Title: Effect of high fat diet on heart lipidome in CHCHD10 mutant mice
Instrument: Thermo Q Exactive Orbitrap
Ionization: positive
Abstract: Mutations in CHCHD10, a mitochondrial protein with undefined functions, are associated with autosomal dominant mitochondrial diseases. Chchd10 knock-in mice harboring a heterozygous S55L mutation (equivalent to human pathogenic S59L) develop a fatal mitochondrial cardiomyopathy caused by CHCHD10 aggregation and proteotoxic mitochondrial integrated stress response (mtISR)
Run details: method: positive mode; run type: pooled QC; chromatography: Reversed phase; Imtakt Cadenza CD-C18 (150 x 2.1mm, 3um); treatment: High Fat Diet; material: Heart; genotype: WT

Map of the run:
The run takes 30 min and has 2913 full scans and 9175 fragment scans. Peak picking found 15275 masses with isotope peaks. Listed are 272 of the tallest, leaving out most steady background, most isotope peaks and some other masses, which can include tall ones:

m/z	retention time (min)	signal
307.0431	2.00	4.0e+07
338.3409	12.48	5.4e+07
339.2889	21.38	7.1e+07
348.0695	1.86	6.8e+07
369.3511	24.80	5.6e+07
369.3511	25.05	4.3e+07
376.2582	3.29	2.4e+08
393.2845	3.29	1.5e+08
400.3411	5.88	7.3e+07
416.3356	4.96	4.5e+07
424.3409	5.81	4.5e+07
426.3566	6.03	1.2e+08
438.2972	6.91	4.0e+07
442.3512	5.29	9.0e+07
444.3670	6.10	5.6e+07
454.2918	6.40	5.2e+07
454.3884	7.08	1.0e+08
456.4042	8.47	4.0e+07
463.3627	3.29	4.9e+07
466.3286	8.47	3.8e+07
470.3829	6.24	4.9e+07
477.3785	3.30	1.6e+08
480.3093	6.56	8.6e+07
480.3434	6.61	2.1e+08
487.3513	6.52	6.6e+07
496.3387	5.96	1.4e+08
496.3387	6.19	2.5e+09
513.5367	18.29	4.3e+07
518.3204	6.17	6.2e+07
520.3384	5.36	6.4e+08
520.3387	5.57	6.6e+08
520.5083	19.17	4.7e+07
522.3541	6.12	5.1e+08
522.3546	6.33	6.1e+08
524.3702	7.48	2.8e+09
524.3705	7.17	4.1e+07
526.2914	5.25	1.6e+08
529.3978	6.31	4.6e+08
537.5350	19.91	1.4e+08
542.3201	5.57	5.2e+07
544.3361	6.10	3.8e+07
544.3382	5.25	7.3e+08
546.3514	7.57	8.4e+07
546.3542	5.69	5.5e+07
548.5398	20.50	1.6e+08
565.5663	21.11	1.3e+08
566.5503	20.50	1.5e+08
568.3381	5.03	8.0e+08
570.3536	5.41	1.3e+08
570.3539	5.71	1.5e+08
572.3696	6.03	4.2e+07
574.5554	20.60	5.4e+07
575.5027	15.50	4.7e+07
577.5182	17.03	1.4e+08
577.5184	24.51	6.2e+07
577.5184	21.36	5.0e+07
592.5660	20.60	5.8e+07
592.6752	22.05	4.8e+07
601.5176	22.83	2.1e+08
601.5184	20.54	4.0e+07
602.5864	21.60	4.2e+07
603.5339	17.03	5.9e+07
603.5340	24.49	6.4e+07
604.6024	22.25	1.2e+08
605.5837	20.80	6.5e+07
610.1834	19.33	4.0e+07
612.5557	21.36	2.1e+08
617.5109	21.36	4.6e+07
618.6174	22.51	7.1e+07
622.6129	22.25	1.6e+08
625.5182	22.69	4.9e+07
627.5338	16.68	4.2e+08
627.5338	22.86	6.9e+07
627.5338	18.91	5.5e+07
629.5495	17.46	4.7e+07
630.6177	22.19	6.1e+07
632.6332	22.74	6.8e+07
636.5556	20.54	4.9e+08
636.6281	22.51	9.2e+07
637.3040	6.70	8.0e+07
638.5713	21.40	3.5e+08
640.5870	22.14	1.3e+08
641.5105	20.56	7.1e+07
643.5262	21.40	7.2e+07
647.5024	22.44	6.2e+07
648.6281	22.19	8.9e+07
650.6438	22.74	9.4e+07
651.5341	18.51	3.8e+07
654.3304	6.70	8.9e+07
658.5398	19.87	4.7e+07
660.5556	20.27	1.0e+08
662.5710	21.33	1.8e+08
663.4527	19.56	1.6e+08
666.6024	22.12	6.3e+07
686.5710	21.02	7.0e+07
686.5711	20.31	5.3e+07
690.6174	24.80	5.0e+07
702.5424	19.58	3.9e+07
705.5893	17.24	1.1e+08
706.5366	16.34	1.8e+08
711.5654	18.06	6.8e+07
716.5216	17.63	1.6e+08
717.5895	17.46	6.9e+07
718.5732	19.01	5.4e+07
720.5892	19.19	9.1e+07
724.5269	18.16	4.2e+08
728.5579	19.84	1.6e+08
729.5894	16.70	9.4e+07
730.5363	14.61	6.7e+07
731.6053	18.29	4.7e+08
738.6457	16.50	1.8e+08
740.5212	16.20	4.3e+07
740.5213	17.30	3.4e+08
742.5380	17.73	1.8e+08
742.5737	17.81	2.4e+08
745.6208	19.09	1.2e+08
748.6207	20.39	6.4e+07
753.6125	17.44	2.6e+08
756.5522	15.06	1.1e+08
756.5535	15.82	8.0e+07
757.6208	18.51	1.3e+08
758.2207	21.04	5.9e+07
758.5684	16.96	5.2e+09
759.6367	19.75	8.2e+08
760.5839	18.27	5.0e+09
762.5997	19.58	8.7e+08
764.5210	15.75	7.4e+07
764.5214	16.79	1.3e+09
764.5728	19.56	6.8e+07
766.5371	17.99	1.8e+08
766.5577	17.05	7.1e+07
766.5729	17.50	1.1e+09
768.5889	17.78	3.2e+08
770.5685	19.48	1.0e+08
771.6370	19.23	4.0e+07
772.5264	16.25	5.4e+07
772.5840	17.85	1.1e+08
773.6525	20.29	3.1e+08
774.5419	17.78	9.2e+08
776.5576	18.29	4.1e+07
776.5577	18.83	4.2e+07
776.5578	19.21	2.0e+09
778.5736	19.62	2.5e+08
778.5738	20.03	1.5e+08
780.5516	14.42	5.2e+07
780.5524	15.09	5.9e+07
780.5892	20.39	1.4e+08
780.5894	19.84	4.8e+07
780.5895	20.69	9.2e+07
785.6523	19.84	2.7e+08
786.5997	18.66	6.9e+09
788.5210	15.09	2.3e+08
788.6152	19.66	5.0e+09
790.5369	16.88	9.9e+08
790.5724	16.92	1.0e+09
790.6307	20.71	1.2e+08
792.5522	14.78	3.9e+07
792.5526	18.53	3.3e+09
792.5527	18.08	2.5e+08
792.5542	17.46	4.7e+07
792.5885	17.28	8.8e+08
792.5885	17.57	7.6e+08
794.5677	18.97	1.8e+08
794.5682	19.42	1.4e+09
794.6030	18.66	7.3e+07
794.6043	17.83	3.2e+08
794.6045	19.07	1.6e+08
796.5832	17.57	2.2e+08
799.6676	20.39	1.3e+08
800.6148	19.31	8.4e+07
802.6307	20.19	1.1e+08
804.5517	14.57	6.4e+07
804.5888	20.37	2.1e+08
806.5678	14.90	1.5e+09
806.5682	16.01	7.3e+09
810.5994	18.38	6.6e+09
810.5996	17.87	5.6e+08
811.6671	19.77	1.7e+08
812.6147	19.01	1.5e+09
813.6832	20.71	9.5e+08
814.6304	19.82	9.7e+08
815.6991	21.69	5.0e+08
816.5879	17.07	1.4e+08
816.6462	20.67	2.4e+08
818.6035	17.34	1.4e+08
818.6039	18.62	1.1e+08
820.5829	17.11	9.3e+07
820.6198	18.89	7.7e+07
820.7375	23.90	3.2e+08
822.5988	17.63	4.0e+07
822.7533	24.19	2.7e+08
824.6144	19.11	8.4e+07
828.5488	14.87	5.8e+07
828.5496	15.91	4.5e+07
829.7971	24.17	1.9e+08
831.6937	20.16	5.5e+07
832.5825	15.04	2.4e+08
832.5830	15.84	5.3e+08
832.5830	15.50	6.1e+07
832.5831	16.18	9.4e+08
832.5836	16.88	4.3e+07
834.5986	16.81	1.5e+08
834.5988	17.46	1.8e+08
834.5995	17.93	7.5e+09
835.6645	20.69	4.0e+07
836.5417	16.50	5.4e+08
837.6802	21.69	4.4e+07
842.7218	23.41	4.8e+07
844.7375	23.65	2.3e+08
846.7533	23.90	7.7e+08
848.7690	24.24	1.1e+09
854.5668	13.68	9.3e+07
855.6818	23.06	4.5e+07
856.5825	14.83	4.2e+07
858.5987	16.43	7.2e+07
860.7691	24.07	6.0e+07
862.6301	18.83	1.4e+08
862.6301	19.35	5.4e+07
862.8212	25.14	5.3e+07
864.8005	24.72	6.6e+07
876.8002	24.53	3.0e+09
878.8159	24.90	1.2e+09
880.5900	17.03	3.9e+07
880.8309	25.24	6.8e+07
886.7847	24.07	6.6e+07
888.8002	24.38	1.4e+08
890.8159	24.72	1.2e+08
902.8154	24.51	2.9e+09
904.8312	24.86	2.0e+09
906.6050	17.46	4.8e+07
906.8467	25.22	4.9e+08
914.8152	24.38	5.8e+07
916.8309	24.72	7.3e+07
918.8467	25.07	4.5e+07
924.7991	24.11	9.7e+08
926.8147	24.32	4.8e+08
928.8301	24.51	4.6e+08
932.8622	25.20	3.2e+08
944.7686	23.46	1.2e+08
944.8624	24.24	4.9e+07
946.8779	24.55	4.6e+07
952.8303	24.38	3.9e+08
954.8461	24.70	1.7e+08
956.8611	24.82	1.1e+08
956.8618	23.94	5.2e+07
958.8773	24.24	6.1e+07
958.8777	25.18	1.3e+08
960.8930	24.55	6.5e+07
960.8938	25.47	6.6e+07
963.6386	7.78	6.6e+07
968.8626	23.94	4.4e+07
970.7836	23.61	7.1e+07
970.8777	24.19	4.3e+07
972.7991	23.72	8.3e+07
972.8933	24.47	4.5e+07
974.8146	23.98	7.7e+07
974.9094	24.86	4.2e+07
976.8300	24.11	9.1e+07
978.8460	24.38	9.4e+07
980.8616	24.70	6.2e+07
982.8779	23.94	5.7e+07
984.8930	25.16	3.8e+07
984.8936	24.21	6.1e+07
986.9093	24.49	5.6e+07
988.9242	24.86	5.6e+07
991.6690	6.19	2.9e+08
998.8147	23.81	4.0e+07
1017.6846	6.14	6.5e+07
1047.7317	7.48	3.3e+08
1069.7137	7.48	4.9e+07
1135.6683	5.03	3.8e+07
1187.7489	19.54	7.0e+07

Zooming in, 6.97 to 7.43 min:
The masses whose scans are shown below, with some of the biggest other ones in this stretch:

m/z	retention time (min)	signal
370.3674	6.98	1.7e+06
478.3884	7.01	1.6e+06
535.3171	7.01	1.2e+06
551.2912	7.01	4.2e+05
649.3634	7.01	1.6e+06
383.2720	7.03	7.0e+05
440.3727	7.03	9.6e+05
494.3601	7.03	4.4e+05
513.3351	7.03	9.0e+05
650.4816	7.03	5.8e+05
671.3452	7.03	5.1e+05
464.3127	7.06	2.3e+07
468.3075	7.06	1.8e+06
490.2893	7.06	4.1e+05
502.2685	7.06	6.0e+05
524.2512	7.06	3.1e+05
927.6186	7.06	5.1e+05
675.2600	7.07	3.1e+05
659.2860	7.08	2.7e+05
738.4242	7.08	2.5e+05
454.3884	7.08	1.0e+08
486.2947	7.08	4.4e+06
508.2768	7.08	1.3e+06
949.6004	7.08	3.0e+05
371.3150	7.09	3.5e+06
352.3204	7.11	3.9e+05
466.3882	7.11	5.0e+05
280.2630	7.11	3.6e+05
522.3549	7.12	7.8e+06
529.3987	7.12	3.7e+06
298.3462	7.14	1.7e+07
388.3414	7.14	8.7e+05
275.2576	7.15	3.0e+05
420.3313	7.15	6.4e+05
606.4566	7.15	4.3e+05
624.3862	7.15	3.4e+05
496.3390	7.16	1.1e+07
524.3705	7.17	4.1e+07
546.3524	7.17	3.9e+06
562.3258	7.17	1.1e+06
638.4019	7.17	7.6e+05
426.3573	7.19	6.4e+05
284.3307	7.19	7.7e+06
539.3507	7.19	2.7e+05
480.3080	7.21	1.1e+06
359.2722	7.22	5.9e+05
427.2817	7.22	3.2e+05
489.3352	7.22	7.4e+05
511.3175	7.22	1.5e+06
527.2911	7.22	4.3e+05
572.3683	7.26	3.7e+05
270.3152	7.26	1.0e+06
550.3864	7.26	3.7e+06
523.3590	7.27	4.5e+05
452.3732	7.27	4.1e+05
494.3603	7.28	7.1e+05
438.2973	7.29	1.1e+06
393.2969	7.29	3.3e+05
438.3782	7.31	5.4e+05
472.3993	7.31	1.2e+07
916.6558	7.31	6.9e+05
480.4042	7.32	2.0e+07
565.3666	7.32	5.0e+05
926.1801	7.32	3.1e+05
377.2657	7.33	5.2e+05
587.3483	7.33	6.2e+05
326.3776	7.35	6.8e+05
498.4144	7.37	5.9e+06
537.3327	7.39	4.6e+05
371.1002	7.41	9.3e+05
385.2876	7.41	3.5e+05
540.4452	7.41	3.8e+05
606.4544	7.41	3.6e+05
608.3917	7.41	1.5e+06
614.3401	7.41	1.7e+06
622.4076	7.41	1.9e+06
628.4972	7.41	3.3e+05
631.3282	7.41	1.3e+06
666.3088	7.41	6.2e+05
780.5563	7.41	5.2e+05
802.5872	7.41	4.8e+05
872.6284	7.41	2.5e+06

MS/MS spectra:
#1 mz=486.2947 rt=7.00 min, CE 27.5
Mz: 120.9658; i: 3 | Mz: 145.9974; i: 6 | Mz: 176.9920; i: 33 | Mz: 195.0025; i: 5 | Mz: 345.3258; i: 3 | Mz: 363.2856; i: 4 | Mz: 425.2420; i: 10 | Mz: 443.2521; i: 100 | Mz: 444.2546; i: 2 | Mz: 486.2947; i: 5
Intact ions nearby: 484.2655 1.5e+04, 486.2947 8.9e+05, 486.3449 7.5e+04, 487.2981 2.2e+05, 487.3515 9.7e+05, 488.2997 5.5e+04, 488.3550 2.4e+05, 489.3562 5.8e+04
Lipid LPE O-18:2 (C23H46NO6P, [M+Na]+); chains and positions are not fixed. (p = 0.90).
Peak formulas, by exact mass:
486.2947 precursor
443.2521 C21H41NaO6P+
425.2420 C21H39NaO5P+
195.0025 C3H9NaO6P+
176.9920 C3H7NaO5P+
145.9974 C2H6NNaO3P+

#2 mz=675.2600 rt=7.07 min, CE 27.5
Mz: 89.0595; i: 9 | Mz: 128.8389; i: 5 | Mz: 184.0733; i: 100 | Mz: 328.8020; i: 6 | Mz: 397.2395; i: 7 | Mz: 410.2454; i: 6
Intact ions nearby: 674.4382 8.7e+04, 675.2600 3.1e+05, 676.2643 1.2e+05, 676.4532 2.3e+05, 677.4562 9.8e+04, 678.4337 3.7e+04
Small ions: 89.0595 C4H9O2+. Formula candidates: C29H43N2O16+ 0.09.

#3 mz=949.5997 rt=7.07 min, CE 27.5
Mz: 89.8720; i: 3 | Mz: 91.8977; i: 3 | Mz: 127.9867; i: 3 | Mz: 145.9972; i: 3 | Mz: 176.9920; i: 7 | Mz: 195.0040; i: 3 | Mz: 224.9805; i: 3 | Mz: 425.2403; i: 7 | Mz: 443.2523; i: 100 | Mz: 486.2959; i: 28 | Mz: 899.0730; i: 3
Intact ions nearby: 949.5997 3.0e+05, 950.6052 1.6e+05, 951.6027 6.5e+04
Elutes with scan 1, and the two masses fit one molecule, C23H46NO6P, as [M+Na]+ there and [2M+Na]+ here. Likely the lipid LPE O-18:2 (C23H46NO6P, [2M+Na]+). Another ion of the same compound would help confirm this. (p = 0.89).
Peak formulas, by exact mass:
176.9920 C3H7NaO5P+

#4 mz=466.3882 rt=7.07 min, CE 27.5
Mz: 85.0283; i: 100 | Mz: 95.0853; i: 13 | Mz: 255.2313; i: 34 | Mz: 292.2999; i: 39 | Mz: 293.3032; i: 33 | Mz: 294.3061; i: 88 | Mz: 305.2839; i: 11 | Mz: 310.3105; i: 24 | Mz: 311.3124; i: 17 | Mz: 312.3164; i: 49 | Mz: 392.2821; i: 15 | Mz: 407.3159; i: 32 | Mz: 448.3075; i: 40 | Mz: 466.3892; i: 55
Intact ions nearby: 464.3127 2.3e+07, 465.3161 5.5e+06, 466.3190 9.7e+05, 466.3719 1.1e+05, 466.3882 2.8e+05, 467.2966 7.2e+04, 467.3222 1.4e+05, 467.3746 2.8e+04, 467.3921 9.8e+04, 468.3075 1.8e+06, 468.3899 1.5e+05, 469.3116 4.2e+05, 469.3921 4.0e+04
A weak lead: CAR 21:2, C28H51NO4, [M+H]+. (p = 0.65) The spectrum may be mixed.
Peak formulas, by exact mass:
466.3892 precursor
407.3159 C25H43O4+
310.3105 C20H40NO+
305.2839 C21H37O+
292.2999 C20H38N+
255.2313 C16H31O2+
95.0853 C7H11+
85.0283 C4H5O2+

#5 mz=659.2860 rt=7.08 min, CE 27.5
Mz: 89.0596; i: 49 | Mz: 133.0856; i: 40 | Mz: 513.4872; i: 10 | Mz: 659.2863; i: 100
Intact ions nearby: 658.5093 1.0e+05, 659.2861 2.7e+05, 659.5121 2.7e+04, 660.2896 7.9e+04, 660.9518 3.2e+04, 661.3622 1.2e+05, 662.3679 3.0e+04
[M+Na]+ of C33H50O8P2; best candidate, uncertain: CC(C)(C)c1ccc(OP2(=O)OCC3(CO2)COP(=O)(Oc2ccc(C(C)(C)C)cc2C(C)(C)C)OC3)c(C(C)(C)C)c1. Another ion of the same compound would help confirm this. (p = 0.57)

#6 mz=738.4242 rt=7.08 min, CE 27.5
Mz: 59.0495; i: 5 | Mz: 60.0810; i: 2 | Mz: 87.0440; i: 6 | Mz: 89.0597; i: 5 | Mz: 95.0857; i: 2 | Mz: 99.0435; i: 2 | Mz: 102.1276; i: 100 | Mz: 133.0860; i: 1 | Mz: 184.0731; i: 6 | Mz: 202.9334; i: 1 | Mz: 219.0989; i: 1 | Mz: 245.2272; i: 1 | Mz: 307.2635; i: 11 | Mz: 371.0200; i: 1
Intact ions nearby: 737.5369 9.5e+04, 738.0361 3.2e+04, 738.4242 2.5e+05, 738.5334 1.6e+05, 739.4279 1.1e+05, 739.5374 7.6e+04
Small ions: 102.1276 C6H16N+, 87.0440 C4H7O2+, 59.0495 C3H7O+. Formula candidates: C35H64NO15+ 0.38.

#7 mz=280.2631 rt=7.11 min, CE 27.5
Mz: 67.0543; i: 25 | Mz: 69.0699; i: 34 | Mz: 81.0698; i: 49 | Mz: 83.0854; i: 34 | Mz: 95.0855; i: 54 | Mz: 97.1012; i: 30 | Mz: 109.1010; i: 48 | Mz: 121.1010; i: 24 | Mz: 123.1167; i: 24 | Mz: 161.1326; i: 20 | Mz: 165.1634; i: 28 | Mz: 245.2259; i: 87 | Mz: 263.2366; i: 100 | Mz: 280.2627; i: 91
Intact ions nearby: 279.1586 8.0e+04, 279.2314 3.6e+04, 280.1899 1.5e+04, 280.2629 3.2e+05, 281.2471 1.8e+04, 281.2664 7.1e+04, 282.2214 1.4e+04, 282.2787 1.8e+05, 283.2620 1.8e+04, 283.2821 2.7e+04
Composition C18H34NO+; not identified further. Possibly formed in the source. (p = 1.00).
Peak formulas, by exact mass:
280.2627 precursor
263.2366 C18H31O+
245.2259 C18H29+
165.1634 C12H21+
123.1167 C9H15+
121.1010 C9H13+
109.1010 C8H13+
97.1012 C7H13+
95.0855 C7H11+
83.0854 C6H11+
81.0698 C6H9+
69.0699 C5H9+
67.0543 C5H7+

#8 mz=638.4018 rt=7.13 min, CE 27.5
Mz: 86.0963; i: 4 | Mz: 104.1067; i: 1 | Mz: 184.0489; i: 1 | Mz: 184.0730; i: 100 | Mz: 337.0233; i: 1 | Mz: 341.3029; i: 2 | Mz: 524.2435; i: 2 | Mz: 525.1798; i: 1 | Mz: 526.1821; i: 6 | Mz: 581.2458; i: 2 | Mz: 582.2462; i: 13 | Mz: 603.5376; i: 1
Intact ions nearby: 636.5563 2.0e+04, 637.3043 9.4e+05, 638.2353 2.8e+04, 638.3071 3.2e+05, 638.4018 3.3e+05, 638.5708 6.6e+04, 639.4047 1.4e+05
A weak lead: PC 23:1;O2, C31H60NO10P, [M+H]+. (p = 0.60) The spectrum may be mixed.

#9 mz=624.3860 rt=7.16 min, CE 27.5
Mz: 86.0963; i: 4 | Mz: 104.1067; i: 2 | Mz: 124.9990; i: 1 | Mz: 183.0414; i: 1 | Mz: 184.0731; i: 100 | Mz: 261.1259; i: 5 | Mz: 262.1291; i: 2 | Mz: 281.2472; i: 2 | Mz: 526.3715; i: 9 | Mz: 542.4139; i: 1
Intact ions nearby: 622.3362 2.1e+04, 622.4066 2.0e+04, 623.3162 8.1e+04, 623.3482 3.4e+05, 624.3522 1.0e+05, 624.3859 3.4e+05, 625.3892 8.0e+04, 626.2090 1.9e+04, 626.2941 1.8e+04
Composition C30H59NO10P+; not identified further. (p = 0.99). Class: Glycerophospholipids.
Peak formulas, by exact mass:
526.3715 C29H52NO7+
261.1259 C12H22O4P+

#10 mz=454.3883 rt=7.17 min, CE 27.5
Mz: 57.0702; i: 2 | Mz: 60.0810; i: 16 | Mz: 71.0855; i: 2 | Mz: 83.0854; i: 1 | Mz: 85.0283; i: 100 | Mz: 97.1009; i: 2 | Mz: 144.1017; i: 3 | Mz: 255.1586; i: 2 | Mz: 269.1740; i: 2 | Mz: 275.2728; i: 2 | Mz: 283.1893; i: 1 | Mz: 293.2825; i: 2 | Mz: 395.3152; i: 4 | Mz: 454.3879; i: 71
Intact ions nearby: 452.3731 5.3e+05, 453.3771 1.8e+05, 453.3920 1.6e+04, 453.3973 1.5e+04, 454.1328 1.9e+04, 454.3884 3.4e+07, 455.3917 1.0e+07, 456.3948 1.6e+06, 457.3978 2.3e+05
Lipid: CAR 20:1 (C27H51NO4, [M+H]+).
Peak formulas, by exact mass:
454.3879 precursor
85.0283 C4H5O2+
60.0810 C3H10N+

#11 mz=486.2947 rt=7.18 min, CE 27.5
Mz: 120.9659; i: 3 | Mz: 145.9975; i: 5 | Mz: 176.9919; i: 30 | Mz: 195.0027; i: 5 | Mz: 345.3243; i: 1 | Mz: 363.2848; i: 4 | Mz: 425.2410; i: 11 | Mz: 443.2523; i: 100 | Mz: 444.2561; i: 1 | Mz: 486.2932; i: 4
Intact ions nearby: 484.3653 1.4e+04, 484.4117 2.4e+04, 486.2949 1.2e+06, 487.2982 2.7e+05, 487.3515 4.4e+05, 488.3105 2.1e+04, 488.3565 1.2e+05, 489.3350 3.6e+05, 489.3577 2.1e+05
Lipid LPE O-18:2 (C23H46NO6P, [M+Na]+); chains and positions are not fixed. (p = 0.90).
Peak formulas, by exact mass:
486.2932 precursor
443.2523 C21H41NaO6P+
425.2410 C21H39NaO5P+
195.0027 C3H9NaO6P+
176.9919 C3H7NaO5P+
145.9975 C2H6NNaO3P+

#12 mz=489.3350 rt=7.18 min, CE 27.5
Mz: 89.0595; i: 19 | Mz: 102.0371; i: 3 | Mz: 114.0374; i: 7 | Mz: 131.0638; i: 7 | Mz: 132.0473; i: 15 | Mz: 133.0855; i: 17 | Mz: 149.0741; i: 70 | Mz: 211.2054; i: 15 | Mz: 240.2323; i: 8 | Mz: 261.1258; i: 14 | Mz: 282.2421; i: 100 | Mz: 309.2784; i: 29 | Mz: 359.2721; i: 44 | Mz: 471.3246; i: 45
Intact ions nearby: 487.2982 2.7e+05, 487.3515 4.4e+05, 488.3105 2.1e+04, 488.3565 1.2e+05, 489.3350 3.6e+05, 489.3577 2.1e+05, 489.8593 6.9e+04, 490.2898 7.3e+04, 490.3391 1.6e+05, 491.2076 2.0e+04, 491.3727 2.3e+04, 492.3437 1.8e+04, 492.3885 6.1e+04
C25H49N2O5S+; most likely C25H48N2O5S as [M+H]+. No structure assigned. (p = 0.97).
Candidates for C25H48N2O5S [M+H]+, with the chance of each:
CCCCCCCCCCCCCC(=O)SCCNC(=O)CCNC(=O)C(O)C(C)(C)CO (in silico), p=0.11
CCCCCCCCCCCCCC(=O)N(CCC(=O)NCCS)C(=O)C(O)C(C)(C)CO, p=0.11
other, p=0.78
Peak formulas, by exact mass:
471.3246 C25H47N2O4S+
359.2721 C19H39N2O2S+
309.2784 C20H37O2+
282.2421 C17H32NO2+
261.1258 C11H21N2O3S+
240.2323 C15H30NO+
211.2054 C14H27O+
149.0741 C5H13N2OS+
132.0473 C5H10NOS+
131.0638 C5H11N2S+
114.0374 C5H8NS+

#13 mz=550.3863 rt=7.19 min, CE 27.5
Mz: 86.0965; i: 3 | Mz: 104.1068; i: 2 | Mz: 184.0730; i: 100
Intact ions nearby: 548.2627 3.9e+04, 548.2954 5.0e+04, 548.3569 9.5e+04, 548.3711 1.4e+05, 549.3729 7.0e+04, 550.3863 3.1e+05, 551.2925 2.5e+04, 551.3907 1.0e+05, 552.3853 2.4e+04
Lipid LPC 20:1 (C28H56NO7P, [M+H]+); chains and positions are not fixed. (p = 0.98)

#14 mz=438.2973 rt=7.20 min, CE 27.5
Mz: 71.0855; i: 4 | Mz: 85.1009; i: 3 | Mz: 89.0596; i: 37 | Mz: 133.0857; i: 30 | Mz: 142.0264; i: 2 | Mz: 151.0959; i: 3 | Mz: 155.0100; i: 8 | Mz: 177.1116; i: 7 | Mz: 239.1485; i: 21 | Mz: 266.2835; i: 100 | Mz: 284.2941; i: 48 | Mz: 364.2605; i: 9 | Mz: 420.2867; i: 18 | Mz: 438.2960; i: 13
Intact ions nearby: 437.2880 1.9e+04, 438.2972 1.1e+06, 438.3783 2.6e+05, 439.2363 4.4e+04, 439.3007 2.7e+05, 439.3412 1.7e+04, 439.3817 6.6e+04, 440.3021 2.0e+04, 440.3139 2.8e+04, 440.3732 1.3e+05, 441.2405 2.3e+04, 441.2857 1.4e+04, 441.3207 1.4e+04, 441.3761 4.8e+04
[M+H]+ of C21H44NO6P. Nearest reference: LPE O-16:1; the fit is partial.
Peak formulas, by exact mass:
438.2960 precursor
284.2941 C18H38NO+
266.2835 C18H36N+
85.1009 C6H13+

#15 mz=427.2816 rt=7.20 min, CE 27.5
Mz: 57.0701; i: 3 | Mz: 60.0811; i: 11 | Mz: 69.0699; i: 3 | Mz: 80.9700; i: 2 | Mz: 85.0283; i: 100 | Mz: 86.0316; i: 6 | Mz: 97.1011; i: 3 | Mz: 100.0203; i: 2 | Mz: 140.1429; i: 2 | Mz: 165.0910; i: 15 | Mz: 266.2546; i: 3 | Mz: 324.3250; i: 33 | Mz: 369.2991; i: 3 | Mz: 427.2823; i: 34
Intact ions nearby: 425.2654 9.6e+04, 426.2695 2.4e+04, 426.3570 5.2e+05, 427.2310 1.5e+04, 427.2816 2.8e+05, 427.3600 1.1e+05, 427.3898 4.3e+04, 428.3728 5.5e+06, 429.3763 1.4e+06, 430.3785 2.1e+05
Small ions: 85.0283 C4H5O2+, 60.0811 C3H10N+.

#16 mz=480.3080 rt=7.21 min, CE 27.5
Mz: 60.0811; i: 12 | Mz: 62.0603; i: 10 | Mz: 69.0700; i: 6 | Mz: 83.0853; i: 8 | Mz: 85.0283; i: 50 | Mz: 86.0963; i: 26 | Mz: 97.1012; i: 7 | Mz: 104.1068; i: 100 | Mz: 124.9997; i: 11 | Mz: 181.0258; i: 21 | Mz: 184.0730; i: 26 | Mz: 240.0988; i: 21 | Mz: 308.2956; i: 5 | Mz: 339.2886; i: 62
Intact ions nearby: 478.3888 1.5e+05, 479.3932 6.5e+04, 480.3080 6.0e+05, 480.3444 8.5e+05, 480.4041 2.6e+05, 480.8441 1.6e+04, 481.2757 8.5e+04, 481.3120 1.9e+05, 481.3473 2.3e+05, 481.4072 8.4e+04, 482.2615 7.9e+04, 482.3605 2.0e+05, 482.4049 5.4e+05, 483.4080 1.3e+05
Composition C23H47NO7P+; not identified further. (p = 1.00).
Peak formulas, by exact mass:
339.2886 C21H39O3+
308.2956 C20H38NO+
240.0988 C8H19NO5P+
181.0258 C5H10O5P+
124.9997 C2H6O4P+
104.1068 C5H14NO+
97.1012 C7H13+
86.0963 C5H12N+
85.0283 C4H5O2+
83.0853 C6H11+
69.0700 C5H9+
62.0603 C2H8NO+
60.0811 C3H10N+

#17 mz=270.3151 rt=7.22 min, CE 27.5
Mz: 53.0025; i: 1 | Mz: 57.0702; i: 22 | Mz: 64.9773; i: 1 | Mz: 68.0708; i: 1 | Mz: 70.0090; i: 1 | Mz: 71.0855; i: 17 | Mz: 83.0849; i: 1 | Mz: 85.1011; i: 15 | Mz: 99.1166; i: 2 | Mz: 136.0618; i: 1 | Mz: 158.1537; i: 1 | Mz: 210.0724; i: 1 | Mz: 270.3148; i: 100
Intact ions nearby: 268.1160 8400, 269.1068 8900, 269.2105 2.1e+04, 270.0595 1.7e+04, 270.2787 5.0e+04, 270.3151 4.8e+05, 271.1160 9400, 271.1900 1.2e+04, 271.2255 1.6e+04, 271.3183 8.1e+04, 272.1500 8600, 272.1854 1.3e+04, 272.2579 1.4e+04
Composition C18H40N+; not identified further. (p = 1.00). Class: Organonitrogen compounds.
Peak formulas, by exact mass:
270.3148 precursor
99.1166 C7H15+
85.1011 C6H13+
71.0855 C5H11+
57.0702 C4H9+

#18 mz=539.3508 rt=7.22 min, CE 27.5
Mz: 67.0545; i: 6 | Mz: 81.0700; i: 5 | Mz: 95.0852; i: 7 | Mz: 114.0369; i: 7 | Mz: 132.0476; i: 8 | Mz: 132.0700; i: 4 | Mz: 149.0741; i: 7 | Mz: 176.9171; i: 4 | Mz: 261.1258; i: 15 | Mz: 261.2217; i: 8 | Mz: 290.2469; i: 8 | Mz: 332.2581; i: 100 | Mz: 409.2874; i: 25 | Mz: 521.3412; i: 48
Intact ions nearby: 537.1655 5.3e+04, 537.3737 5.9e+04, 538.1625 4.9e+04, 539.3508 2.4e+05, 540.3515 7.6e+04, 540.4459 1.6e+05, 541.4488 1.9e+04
Ion formula probably C29H51N2O5S+. (p = 0.64).
Peak formulas, by exact mass:
521.3412 C29H49N2O4S+
409.2874 C23H41N2O2S+
332.2581 C21H34NO2+
290.2469 C19H32NO+
261.2217 C18H29O+
261.1258 C11H21N2O3S+
149.0741 C5H13N2OS+
132.0476 C5H10NOS+
114.0369 C5H8NS+
95.0852 C7H11+
81.0700 C6H9+
67.0545 C5H7+

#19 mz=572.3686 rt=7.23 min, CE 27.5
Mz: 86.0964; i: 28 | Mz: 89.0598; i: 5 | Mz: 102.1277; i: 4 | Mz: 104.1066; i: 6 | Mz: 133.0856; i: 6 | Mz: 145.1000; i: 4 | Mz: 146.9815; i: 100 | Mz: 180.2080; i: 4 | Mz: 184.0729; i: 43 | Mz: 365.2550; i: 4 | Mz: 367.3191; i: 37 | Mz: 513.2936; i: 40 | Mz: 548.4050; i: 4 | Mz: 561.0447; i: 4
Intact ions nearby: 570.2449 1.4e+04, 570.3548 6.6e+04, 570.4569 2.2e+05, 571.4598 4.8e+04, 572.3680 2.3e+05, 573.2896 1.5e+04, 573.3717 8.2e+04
Appears at about the same time as scan 13, and together they fit one molecule, C28H56NO7P, as [M+H]+ there and [M+Na]+ here. The ion is then C28H56NNaO7P+.
Peak formulas, by exact mass:
513.2936 C25H47NaO7P+
146.9815 C2H5NaO4P+
104.1066 C5H14NO+
102.1277 C6H16N+
86.0964 C5H12N+

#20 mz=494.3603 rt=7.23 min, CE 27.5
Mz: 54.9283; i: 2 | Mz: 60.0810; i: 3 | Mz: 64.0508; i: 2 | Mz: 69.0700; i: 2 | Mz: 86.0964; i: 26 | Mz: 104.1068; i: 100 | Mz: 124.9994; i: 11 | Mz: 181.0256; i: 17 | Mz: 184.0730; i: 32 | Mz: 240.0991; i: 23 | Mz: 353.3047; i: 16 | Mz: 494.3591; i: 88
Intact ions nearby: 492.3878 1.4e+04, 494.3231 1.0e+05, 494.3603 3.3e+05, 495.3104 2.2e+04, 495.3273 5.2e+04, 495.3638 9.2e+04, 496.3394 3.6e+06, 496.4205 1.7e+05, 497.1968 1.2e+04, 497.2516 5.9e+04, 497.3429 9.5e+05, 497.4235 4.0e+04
C25H53NO6P+; most likely C25H52NO6P as [M+H]+. No structure assigned. (p = 0.96).
Peak formulas, by exact mass:
494.3591 precursor
353.3047 C22H41O3+
240.0991 C8H19NO5P+
181.0256 C5H10O5P+
124.9994 C2H6O4P+
104.1068 C5H14NO+
86.0964 C5H12N+

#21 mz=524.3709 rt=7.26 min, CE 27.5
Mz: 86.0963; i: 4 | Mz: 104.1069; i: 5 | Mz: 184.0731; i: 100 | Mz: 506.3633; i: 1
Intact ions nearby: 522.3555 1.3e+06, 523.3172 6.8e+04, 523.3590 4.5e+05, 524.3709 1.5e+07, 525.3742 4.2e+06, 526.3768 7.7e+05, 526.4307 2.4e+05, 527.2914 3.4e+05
Composition C26H55NO7P+; not identified further. (p = 1.00).
Peak formulas, by exact mass:
104.1069 C5H14NO+

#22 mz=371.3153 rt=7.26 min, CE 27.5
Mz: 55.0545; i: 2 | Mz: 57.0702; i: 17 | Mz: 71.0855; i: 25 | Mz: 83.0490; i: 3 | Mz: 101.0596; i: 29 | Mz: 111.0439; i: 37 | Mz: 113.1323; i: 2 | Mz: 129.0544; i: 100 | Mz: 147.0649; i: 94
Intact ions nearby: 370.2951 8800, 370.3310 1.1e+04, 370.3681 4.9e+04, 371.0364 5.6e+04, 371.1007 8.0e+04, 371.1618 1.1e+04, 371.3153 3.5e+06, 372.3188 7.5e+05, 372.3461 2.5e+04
[M+H]+, C22H42O4, CCCCC(CC)COC(=O)CCCCC(=O)OCC(CC)CCCC, Di(2-ethylhexyl) adipate [level 2].
Peak formulas, by exact mass:
147.0649 C6H11O4+
129.0544 C6H9O3+
111.0439 C6H7O2+
101.0596 C5H9O2+
71.0855 C5H11+
57.0702 C4H9+ from *CCCC
55.0545 C4H7+

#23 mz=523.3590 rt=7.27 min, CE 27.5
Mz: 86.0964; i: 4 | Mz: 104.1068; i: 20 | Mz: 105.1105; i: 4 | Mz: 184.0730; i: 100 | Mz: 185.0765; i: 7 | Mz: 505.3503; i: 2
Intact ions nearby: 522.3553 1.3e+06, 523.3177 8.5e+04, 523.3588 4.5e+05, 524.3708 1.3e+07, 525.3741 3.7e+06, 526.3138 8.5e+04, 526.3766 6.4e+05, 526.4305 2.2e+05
Composition C26H53NO7P+; not identified further. (p = 0.98) Class: Glycerophospholipids. The selected precursor is its M+1 isotope peak.

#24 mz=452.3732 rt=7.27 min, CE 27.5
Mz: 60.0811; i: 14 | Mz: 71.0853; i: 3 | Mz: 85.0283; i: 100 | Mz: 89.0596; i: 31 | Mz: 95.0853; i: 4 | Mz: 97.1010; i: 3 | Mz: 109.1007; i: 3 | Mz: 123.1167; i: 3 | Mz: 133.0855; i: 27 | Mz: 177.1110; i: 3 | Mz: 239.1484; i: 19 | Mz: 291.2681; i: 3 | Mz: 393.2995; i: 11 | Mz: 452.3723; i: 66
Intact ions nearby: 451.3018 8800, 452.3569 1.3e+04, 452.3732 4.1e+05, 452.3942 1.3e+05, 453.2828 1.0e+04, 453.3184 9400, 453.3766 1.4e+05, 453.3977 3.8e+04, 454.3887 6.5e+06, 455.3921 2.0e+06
[M+H]+ of CAR 20:2, C27H49NO4 (rule-based lipid annotation).
Peak formulas, by exact mass:
452.3723 precursor
393.2995 C24H41O4+
85.0283 C4H5O2+
60.0811 C3H10N+

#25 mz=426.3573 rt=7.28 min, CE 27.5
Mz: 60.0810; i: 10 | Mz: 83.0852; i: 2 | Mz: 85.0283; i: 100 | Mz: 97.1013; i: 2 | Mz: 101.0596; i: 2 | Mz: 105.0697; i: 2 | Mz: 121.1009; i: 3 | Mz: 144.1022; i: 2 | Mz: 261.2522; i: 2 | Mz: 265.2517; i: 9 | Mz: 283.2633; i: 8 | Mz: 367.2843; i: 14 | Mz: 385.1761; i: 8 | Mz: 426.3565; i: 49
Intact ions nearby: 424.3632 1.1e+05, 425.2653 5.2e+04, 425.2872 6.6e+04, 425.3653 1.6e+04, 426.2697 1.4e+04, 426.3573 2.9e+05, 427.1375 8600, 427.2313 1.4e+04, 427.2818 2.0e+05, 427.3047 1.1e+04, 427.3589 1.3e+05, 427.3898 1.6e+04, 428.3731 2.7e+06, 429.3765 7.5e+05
Composition C25H48NO4+; not identified further. (p = 1.00).
Peak formulas, by exact mass:
426.3565 precursor
367.2843 C22H39O4+
283.2633 C18H35O2+
265.2517 C18H33O+
85.0283 C4H5O2+
60.0810 C3H10N+

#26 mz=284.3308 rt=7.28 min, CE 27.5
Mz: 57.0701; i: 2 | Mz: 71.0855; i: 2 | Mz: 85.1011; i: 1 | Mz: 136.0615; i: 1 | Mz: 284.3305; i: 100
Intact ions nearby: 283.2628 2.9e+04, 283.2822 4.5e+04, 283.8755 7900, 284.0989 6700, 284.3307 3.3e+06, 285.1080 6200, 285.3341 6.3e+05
Composition C19H42N+; not identified further. (p = 1.00). Class: Organonitrogen compounds.
Peak formulas, by exact mass:
284.3305 precursor
85.1011 C6H13+
71.0855 C5H11+
57.0701 C4H9+

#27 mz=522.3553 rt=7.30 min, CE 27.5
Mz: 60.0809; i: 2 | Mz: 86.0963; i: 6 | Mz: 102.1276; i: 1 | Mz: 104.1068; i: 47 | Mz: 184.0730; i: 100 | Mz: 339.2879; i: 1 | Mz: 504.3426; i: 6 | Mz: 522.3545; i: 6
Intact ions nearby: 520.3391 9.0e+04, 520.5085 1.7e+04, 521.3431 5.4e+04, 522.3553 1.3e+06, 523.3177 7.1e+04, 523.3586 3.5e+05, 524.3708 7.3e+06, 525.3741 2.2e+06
[M+H]+ of LPC 18:1, C26H52NO7P (rule-based lipid annotation).
Peak formulas, by exact mass:
522.3545 precursor
504.3426 C26H51NO6P+
104.1068 C5H14NO+
86.0963 C5H12N+

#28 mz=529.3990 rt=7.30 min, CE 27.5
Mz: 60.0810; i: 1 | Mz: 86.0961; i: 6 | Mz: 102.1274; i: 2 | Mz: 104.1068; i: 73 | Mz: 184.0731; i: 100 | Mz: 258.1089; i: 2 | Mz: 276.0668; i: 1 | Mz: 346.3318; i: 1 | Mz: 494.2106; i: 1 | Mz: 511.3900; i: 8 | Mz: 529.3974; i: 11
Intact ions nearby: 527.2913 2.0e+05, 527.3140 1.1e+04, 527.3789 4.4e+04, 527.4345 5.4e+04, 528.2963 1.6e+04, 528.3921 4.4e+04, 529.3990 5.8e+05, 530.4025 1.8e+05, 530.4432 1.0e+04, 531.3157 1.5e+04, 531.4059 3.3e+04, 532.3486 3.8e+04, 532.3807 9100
Level 4: C32H53N2O4+.
Peak formulas, by exact mass:
529.3974 precursor
511.3900 C32H51N2O3+
104.1068 C5H14NO+
86.0961 C5H12N+

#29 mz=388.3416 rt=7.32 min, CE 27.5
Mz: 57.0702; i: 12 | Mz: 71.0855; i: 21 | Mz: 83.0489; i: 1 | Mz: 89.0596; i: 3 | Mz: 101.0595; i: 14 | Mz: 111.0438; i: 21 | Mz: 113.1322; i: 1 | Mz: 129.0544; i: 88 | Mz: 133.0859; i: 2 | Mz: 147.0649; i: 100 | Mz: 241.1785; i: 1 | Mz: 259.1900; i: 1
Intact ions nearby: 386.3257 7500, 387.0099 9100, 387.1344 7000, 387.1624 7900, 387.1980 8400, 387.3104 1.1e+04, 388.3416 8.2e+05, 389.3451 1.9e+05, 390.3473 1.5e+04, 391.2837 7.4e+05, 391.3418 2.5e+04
Composition C22H46NO4+; not identified further. (p = 1.00).
Peak formulas, by exact mass:
147.0649 C6H11O4+
129.0544 C6H9O3+
111.0438 C6H7O2+
101.0595 C5H9O2+
71.0855 C5H11+
57.0702 C4H9+

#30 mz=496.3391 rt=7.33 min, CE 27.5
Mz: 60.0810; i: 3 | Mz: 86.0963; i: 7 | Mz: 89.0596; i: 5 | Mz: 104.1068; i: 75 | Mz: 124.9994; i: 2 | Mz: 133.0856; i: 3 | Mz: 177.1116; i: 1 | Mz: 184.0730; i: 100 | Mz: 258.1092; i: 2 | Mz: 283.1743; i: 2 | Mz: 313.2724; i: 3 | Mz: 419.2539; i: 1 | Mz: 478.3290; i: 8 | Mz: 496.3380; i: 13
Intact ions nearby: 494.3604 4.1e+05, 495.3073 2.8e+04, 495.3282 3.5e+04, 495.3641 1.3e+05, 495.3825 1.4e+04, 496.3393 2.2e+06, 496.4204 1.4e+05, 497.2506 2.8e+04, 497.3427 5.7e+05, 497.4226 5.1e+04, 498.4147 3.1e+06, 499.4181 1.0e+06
[M+H]+ of LPC 16:0, C24H50NO7P (rule-based lipid annotation).
Peak formulas, by exact mass:
496.3380 precursor
478.3290 C24H49NO6P+
104.1068 C5H14NO+
86.0963 C5H12N+

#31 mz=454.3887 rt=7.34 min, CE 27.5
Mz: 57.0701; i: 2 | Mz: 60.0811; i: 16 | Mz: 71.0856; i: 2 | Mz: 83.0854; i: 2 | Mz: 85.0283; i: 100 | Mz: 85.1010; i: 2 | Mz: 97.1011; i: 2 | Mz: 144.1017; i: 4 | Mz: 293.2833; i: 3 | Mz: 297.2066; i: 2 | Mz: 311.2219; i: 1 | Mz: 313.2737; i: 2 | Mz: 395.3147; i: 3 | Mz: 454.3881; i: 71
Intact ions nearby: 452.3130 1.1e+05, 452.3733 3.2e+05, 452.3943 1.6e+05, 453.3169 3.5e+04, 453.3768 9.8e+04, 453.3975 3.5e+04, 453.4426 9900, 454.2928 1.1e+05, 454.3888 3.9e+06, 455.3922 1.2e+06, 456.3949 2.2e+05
CAR 20:1, C27H51NO4, [M+H]+; acylcarnitine by its class-specific fragments.
Peak formulas, by exact mass:
454.3881 precursor
85.0283 C4H5O2+
60.0811 C3H10N+

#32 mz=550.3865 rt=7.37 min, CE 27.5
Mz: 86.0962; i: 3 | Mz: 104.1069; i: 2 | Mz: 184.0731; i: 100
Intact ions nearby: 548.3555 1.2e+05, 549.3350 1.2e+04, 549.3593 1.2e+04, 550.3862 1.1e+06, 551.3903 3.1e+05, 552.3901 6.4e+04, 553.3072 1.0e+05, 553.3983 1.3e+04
Lipid LPC 20:1 (C28H56NO7P, [M+H]+); chains and positions are not fixed. (p = 0.98)

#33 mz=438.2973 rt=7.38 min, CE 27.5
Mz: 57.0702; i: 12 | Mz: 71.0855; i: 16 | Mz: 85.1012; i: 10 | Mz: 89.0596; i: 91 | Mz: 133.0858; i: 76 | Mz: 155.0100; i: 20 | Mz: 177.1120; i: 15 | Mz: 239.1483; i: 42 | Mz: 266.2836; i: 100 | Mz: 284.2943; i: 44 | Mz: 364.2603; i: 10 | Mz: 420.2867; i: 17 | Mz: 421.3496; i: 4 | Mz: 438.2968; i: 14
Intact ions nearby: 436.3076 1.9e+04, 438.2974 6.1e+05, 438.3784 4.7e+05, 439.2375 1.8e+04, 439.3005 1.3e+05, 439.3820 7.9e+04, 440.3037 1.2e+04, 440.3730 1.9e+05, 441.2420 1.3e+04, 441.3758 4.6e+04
Level 3: C21H44NO6P | [M+H]+ | LPE O-16:1 or isomer.
Peak formulas, by exact mass:
438.2968 precursor
284.2943 C18H38NO+
266.2836 C18H36N+
85.1012 C6H13+

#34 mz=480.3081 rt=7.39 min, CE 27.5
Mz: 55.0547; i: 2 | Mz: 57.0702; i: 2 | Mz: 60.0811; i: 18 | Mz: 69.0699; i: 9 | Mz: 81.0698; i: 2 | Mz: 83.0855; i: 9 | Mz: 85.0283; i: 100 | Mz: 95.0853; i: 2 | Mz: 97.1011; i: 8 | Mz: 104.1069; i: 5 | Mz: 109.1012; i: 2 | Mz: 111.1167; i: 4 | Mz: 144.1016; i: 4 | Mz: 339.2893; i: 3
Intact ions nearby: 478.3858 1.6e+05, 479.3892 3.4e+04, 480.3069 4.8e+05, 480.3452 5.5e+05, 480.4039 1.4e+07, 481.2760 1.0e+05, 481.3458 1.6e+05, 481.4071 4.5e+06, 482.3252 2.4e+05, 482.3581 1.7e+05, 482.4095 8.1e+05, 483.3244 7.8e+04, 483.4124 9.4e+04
C23H47NO7P+; most likely C23H46NO7P as [M+H]+. No structure assigned. A better scan would help confirm this. (p = 0.91) The spectrum may be mixed.
Peak formulas, by exact mass:
144.1016 C7H14NO2+
111.1167 C8H15+
104.1069 C5H14NO+
97.1011 C7H13+
85.0283 C4H5O2+
83.0855 C6H11+
69.0699 C5H9+
60.0811 C3H10N+

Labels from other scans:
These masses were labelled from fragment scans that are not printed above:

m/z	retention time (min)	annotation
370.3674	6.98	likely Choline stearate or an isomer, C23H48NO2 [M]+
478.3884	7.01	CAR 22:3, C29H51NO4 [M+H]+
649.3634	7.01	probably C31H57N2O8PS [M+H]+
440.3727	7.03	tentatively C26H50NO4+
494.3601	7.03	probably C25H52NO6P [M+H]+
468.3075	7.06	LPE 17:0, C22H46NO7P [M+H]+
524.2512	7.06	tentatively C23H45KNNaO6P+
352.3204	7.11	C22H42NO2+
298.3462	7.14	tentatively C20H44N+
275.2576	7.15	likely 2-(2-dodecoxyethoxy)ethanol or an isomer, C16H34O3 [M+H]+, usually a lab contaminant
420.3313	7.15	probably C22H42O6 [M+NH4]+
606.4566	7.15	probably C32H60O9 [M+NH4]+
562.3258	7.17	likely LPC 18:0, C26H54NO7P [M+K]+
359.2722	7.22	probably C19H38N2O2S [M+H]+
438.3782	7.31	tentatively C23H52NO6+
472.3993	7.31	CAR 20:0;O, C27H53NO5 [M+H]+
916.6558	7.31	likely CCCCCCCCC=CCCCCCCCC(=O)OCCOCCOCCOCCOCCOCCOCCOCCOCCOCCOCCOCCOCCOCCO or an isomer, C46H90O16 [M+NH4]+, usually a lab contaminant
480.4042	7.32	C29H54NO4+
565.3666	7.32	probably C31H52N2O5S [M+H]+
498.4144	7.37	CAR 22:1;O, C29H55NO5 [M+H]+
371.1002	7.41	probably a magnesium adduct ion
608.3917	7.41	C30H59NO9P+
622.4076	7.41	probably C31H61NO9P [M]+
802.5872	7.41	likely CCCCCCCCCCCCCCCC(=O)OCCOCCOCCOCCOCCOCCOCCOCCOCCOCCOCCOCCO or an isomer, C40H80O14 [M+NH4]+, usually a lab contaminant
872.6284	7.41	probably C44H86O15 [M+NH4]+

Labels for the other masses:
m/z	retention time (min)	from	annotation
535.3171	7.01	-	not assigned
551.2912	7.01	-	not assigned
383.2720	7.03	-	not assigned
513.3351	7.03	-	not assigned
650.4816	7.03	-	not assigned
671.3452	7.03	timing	probably [M+Na]+ of the molecule that gives 649.3634 (C31H57N2O8PS)
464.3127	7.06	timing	probably [M+H]+ of the molecule that gives 486.2947 (LPE O-18:2)
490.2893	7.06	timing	probably [M+Na]+ of the molecule that gives 468.3075 (LPE 17:0)
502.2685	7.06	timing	probably [M+K]+ of the molecule that gives 486.2947 (LPE O-18:2)
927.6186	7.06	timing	probably [2M+H]+ of the molecule that gives 486.2947 (LPE O-18:2)
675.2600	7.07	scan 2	not assigned
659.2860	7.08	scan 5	tentatively CC(C)(C)c1ccc(OP2(=O)OCC3(CO2)COP(=O)(Oc2ccc(C(C)(C)C)cc2C(C)(C)C)OC3)c(C(C)(C)C)c1, C33H50O8P2 [M+Na]+, usually a lab contaminant
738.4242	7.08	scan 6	not assigned
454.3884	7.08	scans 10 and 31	CAR 20:1, C27H51NO4 [M+H]+
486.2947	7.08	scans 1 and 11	LPE O-18:2, C23H46NO6P [M+Na]+
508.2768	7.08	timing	probably [M+2Na-H]+ of the molecule that gives 486.2947 (LPE O-18:2)
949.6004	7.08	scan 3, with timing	probably [2M+Na]+ of the molecule that gives 486.2947 (LPE O-18:2)
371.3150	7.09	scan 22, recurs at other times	putatively Di(2-ethylhexyl) adipate, C22H42O4 [M+H]+, usually a lab contaminant (perhaps background, or a peak's tail)
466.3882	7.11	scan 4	tentatively CAR 21:2, C28H51NO4 [M+H]+ (the spectrum may be mixed)
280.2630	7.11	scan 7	C18H34NO+
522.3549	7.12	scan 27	LPC 18:1, C26H52NO7P [M+H]+
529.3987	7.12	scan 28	C32H53N2O4+
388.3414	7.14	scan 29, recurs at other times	C22H46NO4+ (perhaps background, or a peak's tail)
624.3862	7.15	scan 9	C30H59NO10P+
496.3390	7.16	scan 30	LPC 16:0, C24H50NO7P [M+H]+
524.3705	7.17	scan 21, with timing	probably [M+H]+ of the molecule that gives 562.3258 (likely LPC 18:0)
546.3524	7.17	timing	probably [M+Na]+ of the molecule that gives 562.3258 (likely LPC 18:0)
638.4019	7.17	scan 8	tentatively PC 23:1;O2, C31H60NO10P [M+H]+ (the spectrum may be mixed)
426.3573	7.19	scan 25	C25H48NO4+
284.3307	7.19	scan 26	C19H42N+
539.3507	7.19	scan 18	tentatively C29H51N2O5S+
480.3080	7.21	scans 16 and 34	probably C23H46NO7P [M+H]+ (the spectrum may be mixed)
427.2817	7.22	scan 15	not assigned
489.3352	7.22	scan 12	probably C25H48N2O5S [M+H]+
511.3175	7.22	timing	probably [M+Na]+ of the molecule that gives 489.3352 (C25H48N2O5S)
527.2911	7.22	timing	probably [M+K]+ of the molecule that gives 489.3352 (C25H48N2O5S)
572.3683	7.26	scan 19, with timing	probably [M+Na]+ of the molecule that gives 550.3864 (LPC 20:1)
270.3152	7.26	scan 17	C18H40N+
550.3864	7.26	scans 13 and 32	LPC 20:1, C28H56NO7P [M+H]+
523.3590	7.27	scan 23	perhaps an isotope peak of C26H53NO7P+
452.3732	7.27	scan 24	CAR 20:2, C27H49NO4 [M+H]+
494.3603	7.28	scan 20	probably C25H52NO6P [M+H]+
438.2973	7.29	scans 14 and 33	tentatively LPE O-16:1 or an isomer, C21H44NO6P [M+H]+
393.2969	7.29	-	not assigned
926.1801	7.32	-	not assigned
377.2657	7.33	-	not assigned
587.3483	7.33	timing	probably [M+Na]+ of the molecule that gives 565.3666 (C31H52N2O5S)
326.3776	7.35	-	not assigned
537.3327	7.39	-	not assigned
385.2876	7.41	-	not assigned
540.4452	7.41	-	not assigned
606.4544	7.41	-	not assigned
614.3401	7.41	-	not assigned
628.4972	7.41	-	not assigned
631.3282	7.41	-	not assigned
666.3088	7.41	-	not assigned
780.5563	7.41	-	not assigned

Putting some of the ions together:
- At 7.01 min, 2 masses probably come from one molecule, C31H57N2O8PS: 649.3634 [M+H]+ and 671.3452 [M+Na]+.
- At 7.06 min, 2 masses probably come from one molecule, LPE 17:0 (C22H46NO7P): 468.3075 [M+H]+ and 490.2893 [M+Na]+.
- At 7.08 min, 6 masses probably come from one molecule, LPE O-18:2 (C23H46NO6P): 486.2947 [M+Na]+, 464.3127 [M+H]+, 502.2685 [M+K]+, 508.2768 [M+2Na-H]+, 927.6186 [2M+H]+ and 949.6004 [2M+Na]+.
- At 7.17 min, 3 masses probably come from one molecule, likely LPC 18:0 (C26H54NO7P): 562.3258 [M+K]+, 524.3705 [M+H]+ and 546.3524 [M+Na]+.
- At 7.22 min, 3 masses probably come from one molecule, C25H48N2O5S: 489.3352 [M+H]+, 511.3175 [M+Na]+ and 527.2911 [M+K]+.
- At 7.26 min, 2 masses probably come from one molecule, LPC 20:1 (C28H56NO7P): 550.3864 [M+H]+ and 572.3683 [M+Na]+.
- At 7.32 min, 2 masses probably come from one molecule, C31H52N2O5S: 565.3666 [M+H]+ and 587.3483 [M+Na]+.